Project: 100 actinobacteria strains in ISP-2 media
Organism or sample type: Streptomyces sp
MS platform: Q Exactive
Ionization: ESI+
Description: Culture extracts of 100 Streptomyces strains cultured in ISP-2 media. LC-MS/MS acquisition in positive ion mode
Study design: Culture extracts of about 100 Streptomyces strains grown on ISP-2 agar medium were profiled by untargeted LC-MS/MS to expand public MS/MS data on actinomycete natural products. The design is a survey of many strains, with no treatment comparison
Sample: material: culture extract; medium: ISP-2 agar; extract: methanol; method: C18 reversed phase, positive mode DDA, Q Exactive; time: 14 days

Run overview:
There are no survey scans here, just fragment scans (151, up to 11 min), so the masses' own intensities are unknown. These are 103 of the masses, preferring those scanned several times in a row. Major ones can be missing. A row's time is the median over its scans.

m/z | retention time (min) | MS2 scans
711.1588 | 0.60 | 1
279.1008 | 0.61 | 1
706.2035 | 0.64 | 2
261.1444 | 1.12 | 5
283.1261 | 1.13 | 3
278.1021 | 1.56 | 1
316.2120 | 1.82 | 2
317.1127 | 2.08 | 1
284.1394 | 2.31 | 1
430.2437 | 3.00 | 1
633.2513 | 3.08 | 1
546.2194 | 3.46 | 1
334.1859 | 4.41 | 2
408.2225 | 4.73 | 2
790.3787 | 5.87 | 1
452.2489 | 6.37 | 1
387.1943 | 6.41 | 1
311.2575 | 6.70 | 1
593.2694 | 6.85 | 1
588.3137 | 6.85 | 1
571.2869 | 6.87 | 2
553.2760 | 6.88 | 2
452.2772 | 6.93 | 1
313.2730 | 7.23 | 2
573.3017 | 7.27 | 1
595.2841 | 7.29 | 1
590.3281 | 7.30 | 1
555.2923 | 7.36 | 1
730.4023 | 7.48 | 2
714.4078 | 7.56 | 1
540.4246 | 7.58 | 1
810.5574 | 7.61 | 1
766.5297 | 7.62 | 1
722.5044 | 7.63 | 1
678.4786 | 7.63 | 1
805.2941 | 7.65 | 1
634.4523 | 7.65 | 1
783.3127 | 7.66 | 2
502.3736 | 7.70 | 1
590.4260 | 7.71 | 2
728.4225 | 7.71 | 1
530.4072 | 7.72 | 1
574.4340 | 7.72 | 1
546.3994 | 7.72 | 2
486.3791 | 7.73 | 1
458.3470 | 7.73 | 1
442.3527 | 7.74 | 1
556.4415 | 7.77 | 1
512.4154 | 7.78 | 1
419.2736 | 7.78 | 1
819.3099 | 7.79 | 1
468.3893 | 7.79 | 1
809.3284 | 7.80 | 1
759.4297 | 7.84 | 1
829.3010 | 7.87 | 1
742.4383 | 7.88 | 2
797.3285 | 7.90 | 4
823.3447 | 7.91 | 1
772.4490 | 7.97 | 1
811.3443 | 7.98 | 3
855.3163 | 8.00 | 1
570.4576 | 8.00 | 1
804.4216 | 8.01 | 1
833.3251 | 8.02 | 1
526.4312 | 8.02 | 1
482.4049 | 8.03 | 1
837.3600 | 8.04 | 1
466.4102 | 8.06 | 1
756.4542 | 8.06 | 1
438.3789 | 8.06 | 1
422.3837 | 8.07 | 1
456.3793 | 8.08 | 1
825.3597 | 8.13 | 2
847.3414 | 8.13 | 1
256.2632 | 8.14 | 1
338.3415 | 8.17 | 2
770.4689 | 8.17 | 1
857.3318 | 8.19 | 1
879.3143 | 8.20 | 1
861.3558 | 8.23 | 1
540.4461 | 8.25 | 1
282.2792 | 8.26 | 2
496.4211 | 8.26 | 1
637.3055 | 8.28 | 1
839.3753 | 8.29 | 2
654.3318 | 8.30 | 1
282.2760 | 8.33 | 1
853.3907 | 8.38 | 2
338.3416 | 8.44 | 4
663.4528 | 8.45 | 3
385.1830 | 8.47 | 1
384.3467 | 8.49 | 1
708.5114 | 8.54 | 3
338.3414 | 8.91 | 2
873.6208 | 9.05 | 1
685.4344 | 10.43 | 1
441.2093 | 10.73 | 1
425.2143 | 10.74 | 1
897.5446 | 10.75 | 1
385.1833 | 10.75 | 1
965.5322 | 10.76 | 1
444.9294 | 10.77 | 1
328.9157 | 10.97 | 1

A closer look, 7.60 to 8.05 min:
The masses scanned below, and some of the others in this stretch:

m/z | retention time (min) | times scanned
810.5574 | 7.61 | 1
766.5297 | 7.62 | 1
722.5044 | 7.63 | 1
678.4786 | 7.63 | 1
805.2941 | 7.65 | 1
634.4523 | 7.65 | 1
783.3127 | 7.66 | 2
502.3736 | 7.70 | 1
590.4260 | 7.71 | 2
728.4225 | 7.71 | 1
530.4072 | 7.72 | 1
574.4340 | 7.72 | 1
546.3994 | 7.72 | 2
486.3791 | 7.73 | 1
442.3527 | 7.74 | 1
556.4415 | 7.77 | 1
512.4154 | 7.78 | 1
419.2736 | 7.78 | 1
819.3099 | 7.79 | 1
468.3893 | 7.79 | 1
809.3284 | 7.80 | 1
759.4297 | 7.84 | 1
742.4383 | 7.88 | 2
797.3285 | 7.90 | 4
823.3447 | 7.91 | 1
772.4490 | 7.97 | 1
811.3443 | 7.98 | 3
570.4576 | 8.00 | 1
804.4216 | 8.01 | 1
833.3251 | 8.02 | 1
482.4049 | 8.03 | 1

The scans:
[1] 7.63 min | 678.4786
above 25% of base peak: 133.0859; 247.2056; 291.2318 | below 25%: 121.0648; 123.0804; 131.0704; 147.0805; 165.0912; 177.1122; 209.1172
Tentatively CCCCCCCCCc1ccc(OCCOCCOCCOCCOCCOCCOCCOCCOCCOCCO)cc1 or a related isomer (C35H64O11, [M+NH4]+). Likely class: Phenol ethers.
Chance of each structure for C35H64O11 [M+NH4]+:
CCCCCCCCCc1ccc(OCCOCCOCCOCCOCCOCCOCCOCCOCCOCCO)cc1: 0.34
CC(C)CC(C)CC(C)c1ccc(OCCOCCOCCOCCOCCOCCOCCOCCOCCOCCO)cc1: 0.06
CCC(C)CCC(CC)c1ccc(OCCOCCOCCOCCOCCOCCOCCOCCOCCOCCO)cc1: 0.06
CCCCCCC(C)(C)c1ccc(OCCOCCOCCOCCOCCOCCOCCOCCOCCOCCO)cc1: 0.04
CC(C)CCCCCCc1ccc(OCCOCCOCCOCCOCCOCCOCCOCCOCCOCCO)cc1: 0.03
not listed: 0.47
Fragment ions:
m/z 291.2318 C19H31O2+
m/z 247.2056 C17H27O+
m/z 209.1172 C12H17O3+
m/z 177.1122 C8H17O4+
m/z 165.0912 C10H13O2+
m/z 147.0805 C10H11O+
m/z 133.0859 C6H13O3+
m/z 131.0704 C6H11O3+
m/z 121.0648 C8H9O+

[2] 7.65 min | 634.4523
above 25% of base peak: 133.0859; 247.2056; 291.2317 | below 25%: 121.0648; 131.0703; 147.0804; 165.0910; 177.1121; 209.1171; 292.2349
[M+NH4]+ of C33H60O10; best candidate, uncertain: Nonoxynol-9, CCCCCCCCCc1ccc(OCCOCCOCCOCCOCCOCCOCCOCCOCCO)cc1. Likely class: Phenol ethers.
Chance of each structure for C33H60O10 [M+NH4]+:
Nonoxynol-9, CCCCCCCCCc1ccc(OCCOCCOCCOCCOCCOCCOCCOCCOCCO)cc1: 0.52
CCC(C)CCC(CC)c1ccc(OCCOCCOCCOCCOCCOCCOCCOCCOCCO)cc1: 0.07
CCC(C)CC(C)(CC)c1ccc(OCCOCCOCCOCCOCCOCCOCCOCCOCCO)cc1: 0.06
CCCCCCC(C)(C)c1ccc(OCCOCCOCCOCCOCCOCCOCCOCCOCCO)cc1: 0.05
not listed: 0.30
Fragment ions:
m/z 291.2317 C19H31O2+
m/z 247.2056 C17H27O+
m/z 209.1171 C12H17O3+
m/z 177.1121 C8H17O4+
m/z 165.0910 C10H13O2+
m/z 147.0804 C10H11O+
m/z 133.0859 C6H13O3+
m/z 131.0703 C6H11O3+
m/z 121.0648 C8H9O+

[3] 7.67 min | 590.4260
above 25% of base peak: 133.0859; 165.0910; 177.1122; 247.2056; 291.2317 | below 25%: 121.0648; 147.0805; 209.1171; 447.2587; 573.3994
Tentatively CCCCCCCCCc1ccc(OCCOCCOCCOCCOCCOCCOCCOCCO)cc1 or a related isomer (C31H56O9, [M+NH4]+).
Chance of each structure for C31H56O9 [M+NH4]+:
CCCCCCCCCc1ccc(OCCOCCOCCOCCOCCOCCOCCOCCO)cc1: 0.32
CCCCCCC(C)(C)c1ccc(OCCOCCOCCOCCOCCOCCOCCOCCO)cc1: 0.06
CCC(C)CCC(CC)c1ccc(OCCOCCOCCOCCOCCOCCOCCOCCO)cc1: 0.04
CCCCC(CCCC)c1ccc(OCCOCCOCCOCCOCCOCCOCCOCCO)cc1: 0.04
CCCCCC(C)(CC)c1ccc(OCCOCCOCCOCCOCCOCCOCCOCCO)cc1: 0.03
not listed: 0.51
Fragment ions:
m/z 573.3994 C31H57O9+ (loss of NH3)
m/z 447.2587 C22H39O9+ (loss of C9H21N)
m/z 291.2317 C19H31O2+
m/z 247.2056 C17H27O+
m/z 209.1171 C12H17O3+
m/z 165.0910 C10H13O2+
m/z 147.0805 C10H11O+
m/z 121.0648 C8H9O+

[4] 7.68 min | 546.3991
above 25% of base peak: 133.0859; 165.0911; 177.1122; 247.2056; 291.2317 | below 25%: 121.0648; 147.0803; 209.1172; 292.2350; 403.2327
Tentatively CCCCCCCCCc1ccc(OCCOCCOCCOCCOCCOCCOCCO)cc1 or a related isomer (C29H52O8, [M+NH4]+).
Chance of each structure for C29H52O8 [M+NH4]+:
CCCCCCCCCc1ccc(OCCOCCOCCOCCOCCOCCOCCO)cc1: 0.21
CCCCCCC(C)(C)c1ccc(OCCOCCOCCOCCOCCOCCOCCO)cc1: 0.17
not listed: 0.62
Fragment ions:
m/z 403.2327 C20H35O8+ (loss of C9H21N)
m/z 291.2317 C19H31O2+
m/z 247.2056 C17H27O+
m/z 209.1172 C12H17O3+
m/z 165.0911 C10H13O2+
m/z 147.0803 C10H11O+
m/z 121.0648 C8H9O+

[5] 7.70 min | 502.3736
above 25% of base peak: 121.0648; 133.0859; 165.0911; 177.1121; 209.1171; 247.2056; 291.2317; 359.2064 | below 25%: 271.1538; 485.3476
Tentatively CCCCCCCCCc1ccc(OCCOCCOCCOCCOCCOCCO)cc1 or a related isomer (C27H48O7, [M+NH4]+). Likely class: Benzene and substituted derivatives.
Chance of each structure for C27H48O7 [M+NH4]+:
CCCCCCCCCc1ccc(OCCOCCOCCOCCOCCOCCO)cc1: 0.37
CCCCCCC(C)(C)c1ccc(OCCOCCOCCOCCOCCOCCO)cc1: 0.29
CCC(C)CCC(CC)c1ccc(OCCOCCOCCOCCOCCOCCO)cc1: 0.04
not listed: 0.30
Fragment ions:
m/z 485.3476 C27H49O7+ (loss of NH3)
m/z 359.2064 C18H31O7+ (loss of C9H21N)
m/z 271.1538 C14H23O5+
m/z 247.2056 C17H27O+
m/z 209.1171 C12H17O3+
m/z 165.0911 C10H13O2+
m/z 121.0648 C8H9O+

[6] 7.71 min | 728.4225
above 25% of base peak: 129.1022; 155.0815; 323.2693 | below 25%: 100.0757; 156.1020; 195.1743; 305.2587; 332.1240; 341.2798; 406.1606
Likely formula C38H57N5O9 ([M+H]+, ion C38H58N5O9+). Likely class: Carboxylic acids and derivatives.
Fragment ions:
m/z 406.1606 C19H24N3O7+
m/z 341.2798 C19H37N2O3+
m/z 332.1240 C16H18N3O5+
m/z 323.2693 C19H35N2O2+
m/z 305.2587 C19H33N2O+
m/z 195.1743 C13H23O+
m/z 156.1020 C8H14NO2+
m/z 155.0815 C7H11N2O2+
m/z 129.1022 C6H13N2O+
m/z 100.0757 C5H10NO+

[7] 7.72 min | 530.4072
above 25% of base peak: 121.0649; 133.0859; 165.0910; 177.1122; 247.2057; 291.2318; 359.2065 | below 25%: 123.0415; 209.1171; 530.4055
Small ions: 121.0649 C8H9O+. Formula candidates: C29H56NO7+, score 0.11.

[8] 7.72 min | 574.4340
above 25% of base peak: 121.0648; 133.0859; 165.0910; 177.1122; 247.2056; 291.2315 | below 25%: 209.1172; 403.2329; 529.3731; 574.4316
Best ion formula, uncertain: C31H60NO8+. This spectrum alone may not be enough to confirm it.
Fragment ions:
m/z 574.4316 precursor
m/z 529.3731 C29H53O8+ (loss of C2H7N)
m/z 403.2329 C20H35O8+ (loss of C11H25N)
m/z 291.2315 C19H31O2+
m/z 247.2056 C17H27O+
m/z 209.1172 C12H17O3+
m/z 165.0910 C10H13O2+
m/z 121.0648 C8H9O+

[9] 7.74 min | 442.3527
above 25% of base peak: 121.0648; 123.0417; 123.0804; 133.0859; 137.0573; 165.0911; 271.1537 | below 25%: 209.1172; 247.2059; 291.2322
Likely formula C25H44O5 ([M+NH4]+, ion C25H48NO5+).
Fragment ions:
m/z 271.1537 C14H23O5+ (loss of C11H25N)
m/z 209.1172 C12H17O3+
m/z 165.0911 C10H13O2+
m/z 121.0648 C8H9O+

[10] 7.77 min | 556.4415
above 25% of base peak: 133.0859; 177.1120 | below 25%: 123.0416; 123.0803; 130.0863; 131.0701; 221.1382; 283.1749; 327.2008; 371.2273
Tentatively Octaethylene glycol monododecyl ether, CCCCCCCCCCCCOCCOCCOCCOCCOCCOCCOCCOCCO or a related isomer (C28H58O9, [M+NH4]+). Likely class: Organooxygen compounds.
Fragment ions:
m/z 371.2273 C16H35O9+ (loss of C12H27N)
m/z 327.2008 C14H31O8+
m/z 283.1749 C12H27O7+
m/z 221.1382 C10H21O5+
m/z 177.1120 C8H17O4+
m/z 133.0859 C6H13O3+
m/z 131.0701 C6H11O3+

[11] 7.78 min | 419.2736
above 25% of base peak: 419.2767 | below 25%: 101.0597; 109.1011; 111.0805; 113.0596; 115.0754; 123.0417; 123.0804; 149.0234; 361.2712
Small ions: 109.1011 C8H13+.

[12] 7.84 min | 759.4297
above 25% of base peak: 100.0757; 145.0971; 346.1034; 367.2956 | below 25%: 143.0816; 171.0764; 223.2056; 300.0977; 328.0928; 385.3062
Small ions: 171.0764 C7H11N2O3+, 145.0971 C6H13N2O2+, 143.0816 C6H11N2O2+.

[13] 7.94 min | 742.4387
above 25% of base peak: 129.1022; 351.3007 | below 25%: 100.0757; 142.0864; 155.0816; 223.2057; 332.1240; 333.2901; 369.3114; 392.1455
Likely Nocardimicin C, CCCCCCCCCCCC(OC(=O)C(CCCCN(O)C(C)=O)NC(=O)c1coc(-c2ccccc2O)n1)C(C)C(=O)NC1CCCCNC1=O or a close isomer (C39H59N5O9, [M+H]+). Likely class: Carboxylic acids and derivatives.
Fragment ions:
m/z 369.3114 C21H41N2O3+
m/z 351.3007 C21H39N2O2+
m/z 333.2901 C21H37N2O+
m/z 332.1240 C16H18N3O5+
m/z 223.2057 C15H27O+
m/z 155.0816 C7H11N2O2+
m/z 142.0864 C7H12NO2+
m/z 129.1022 C6H13N2O+
m/z 100.0757 C5H10NO+

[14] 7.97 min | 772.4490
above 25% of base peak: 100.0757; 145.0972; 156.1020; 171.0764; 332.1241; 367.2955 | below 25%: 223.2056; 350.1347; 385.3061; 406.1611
Tentatively CCCCCCCCCCCC(OC(=O)C(CCCCN(O)C(=O)CC)NC(=O)c1coc(-c2ccccc2O)n1)C(C)C(=O)NC1CCCCN(O)C1=O or a related isomer (C40H61N5O10, [M+H]+). Likely class: Carboxylic acids and derivatives.
Chance of each structure for C40H61N5O10 [M+H]+:
CCCCCCCCCCCC(OC(=O)C(CCCCN(O)C(=O)CC)NC(=O)c1coc(-c2ccccc2O)n1)C(C)C(=O)NC1CCCCN(O)C1=O: 0.26
not listed: 0.74
Fragment ions:
m/z 385.3061 C21H41N2O4+
m/z 367.2955 C21H39N2O3+
m/z 350.1347 C16H20N3O6+
m/z 332.1241 C16H18N3O5+
m/z 223.2056 C15H27O+
m/z 171.0764 C7H11N2O3+
m/z 156.1020 C8H14NO2+
m/z 145.0972 C6H13N2O2+
m/z 100.0757 C5H10NO+

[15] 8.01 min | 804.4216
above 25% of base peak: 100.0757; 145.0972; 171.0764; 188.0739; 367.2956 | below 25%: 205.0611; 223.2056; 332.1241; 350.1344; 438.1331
Small ions: 171.0764 C7H11N2O3+, 145.0972 C6H13N2O2+.

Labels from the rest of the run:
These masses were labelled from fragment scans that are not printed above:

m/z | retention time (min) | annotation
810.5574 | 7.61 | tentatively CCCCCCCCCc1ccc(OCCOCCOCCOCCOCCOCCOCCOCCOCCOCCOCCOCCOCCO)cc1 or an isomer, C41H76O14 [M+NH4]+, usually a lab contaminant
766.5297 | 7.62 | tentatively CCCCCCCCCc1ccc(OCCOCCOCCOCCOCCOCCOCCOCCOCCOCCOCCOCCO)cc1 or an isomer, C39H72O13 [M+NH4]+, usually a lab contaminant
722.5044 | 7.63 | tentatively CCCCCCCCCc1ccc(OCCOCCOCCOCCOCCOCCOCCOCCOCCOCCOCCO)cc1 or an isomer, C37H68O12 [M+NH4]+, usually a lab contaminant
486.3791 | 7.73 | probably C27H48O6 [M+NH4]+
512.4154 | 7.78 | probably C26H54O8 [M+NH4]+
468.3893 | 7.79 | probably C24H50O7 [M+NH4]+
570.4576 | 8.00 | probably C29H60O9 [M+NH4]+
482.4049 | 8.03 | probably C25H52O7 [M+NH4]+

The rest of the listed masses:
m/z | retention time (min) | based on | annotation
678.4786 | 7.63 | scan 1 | tentatively CCCCCCCCCc1ccc(OCCOCCOCCOCCOCCOCCOCCOCCOCCOCCO)cc1 or an isomer, C35H64O11 [M+NH4]+, usually a lab contaminant
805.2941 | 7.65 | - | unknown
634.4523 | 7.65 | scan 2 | tentatively Nonoxynol-9, C33H60O10 [M+NH4]+, usually a lab contaminant
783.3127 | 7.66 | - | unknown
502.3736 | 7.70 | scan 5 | tentatively CCCCCCCCCc1ccc(OCCOCCOCCOCCOCCOCCO)cc1 or an isomer, C27H48O7 [M+NH4]+, usually a lab contaminant
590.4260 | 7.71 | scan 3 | tentatively CCCCCCCCCc1ccc(OCCOCCOCCOCCOCCOCCOCCOCCO)cc1 or an isomer, C31H56O9 [M+NH4]+, usually a lab contaminant
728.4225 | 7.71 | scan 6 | probably C38H57N5O9 [M+H]+
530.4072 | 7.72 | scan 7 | unknown
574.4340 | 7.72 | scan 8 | tentatively C31H60NO8+
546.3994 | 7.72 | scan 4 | tentatively CCCCCCCCCc1ccc(OCCOCCOCCOCCOCCOCCOCCO)cc1 or an isomer, C29H52O8 [M+NH4]+, usually a lab contaminant
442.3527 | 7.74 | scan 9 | probably C25H44O5 [M+NH4]+
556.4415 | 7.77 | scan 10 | tentatively Octaethylene glycol monododecyl ether or an isomer, C28H58O9 [M+NH4]+, usually a lab contaminant
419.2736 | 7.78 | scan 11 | unknown
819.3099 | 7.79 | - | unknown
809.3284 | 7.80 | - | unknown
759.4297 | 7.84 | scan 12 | unknown
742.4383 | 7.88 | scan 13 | likely Nocardimicin C or an isomer, C39H59N5O9 [M+H]+
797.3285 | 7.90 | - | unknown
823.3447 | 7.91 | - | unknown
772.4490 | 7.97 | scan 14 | tentatively CCCCCCCCCCCC(OC(=O)C(CCCCN(O)C(=O)CC)NC(=O)c1coc(-c2ccccc2O)n1)C(C)C(=O)NC1CCCCN(O)C1=O or an isomer, C40H61N5O10 [M+H]+
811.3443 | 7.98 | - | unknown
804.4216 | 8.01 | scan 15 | unknown
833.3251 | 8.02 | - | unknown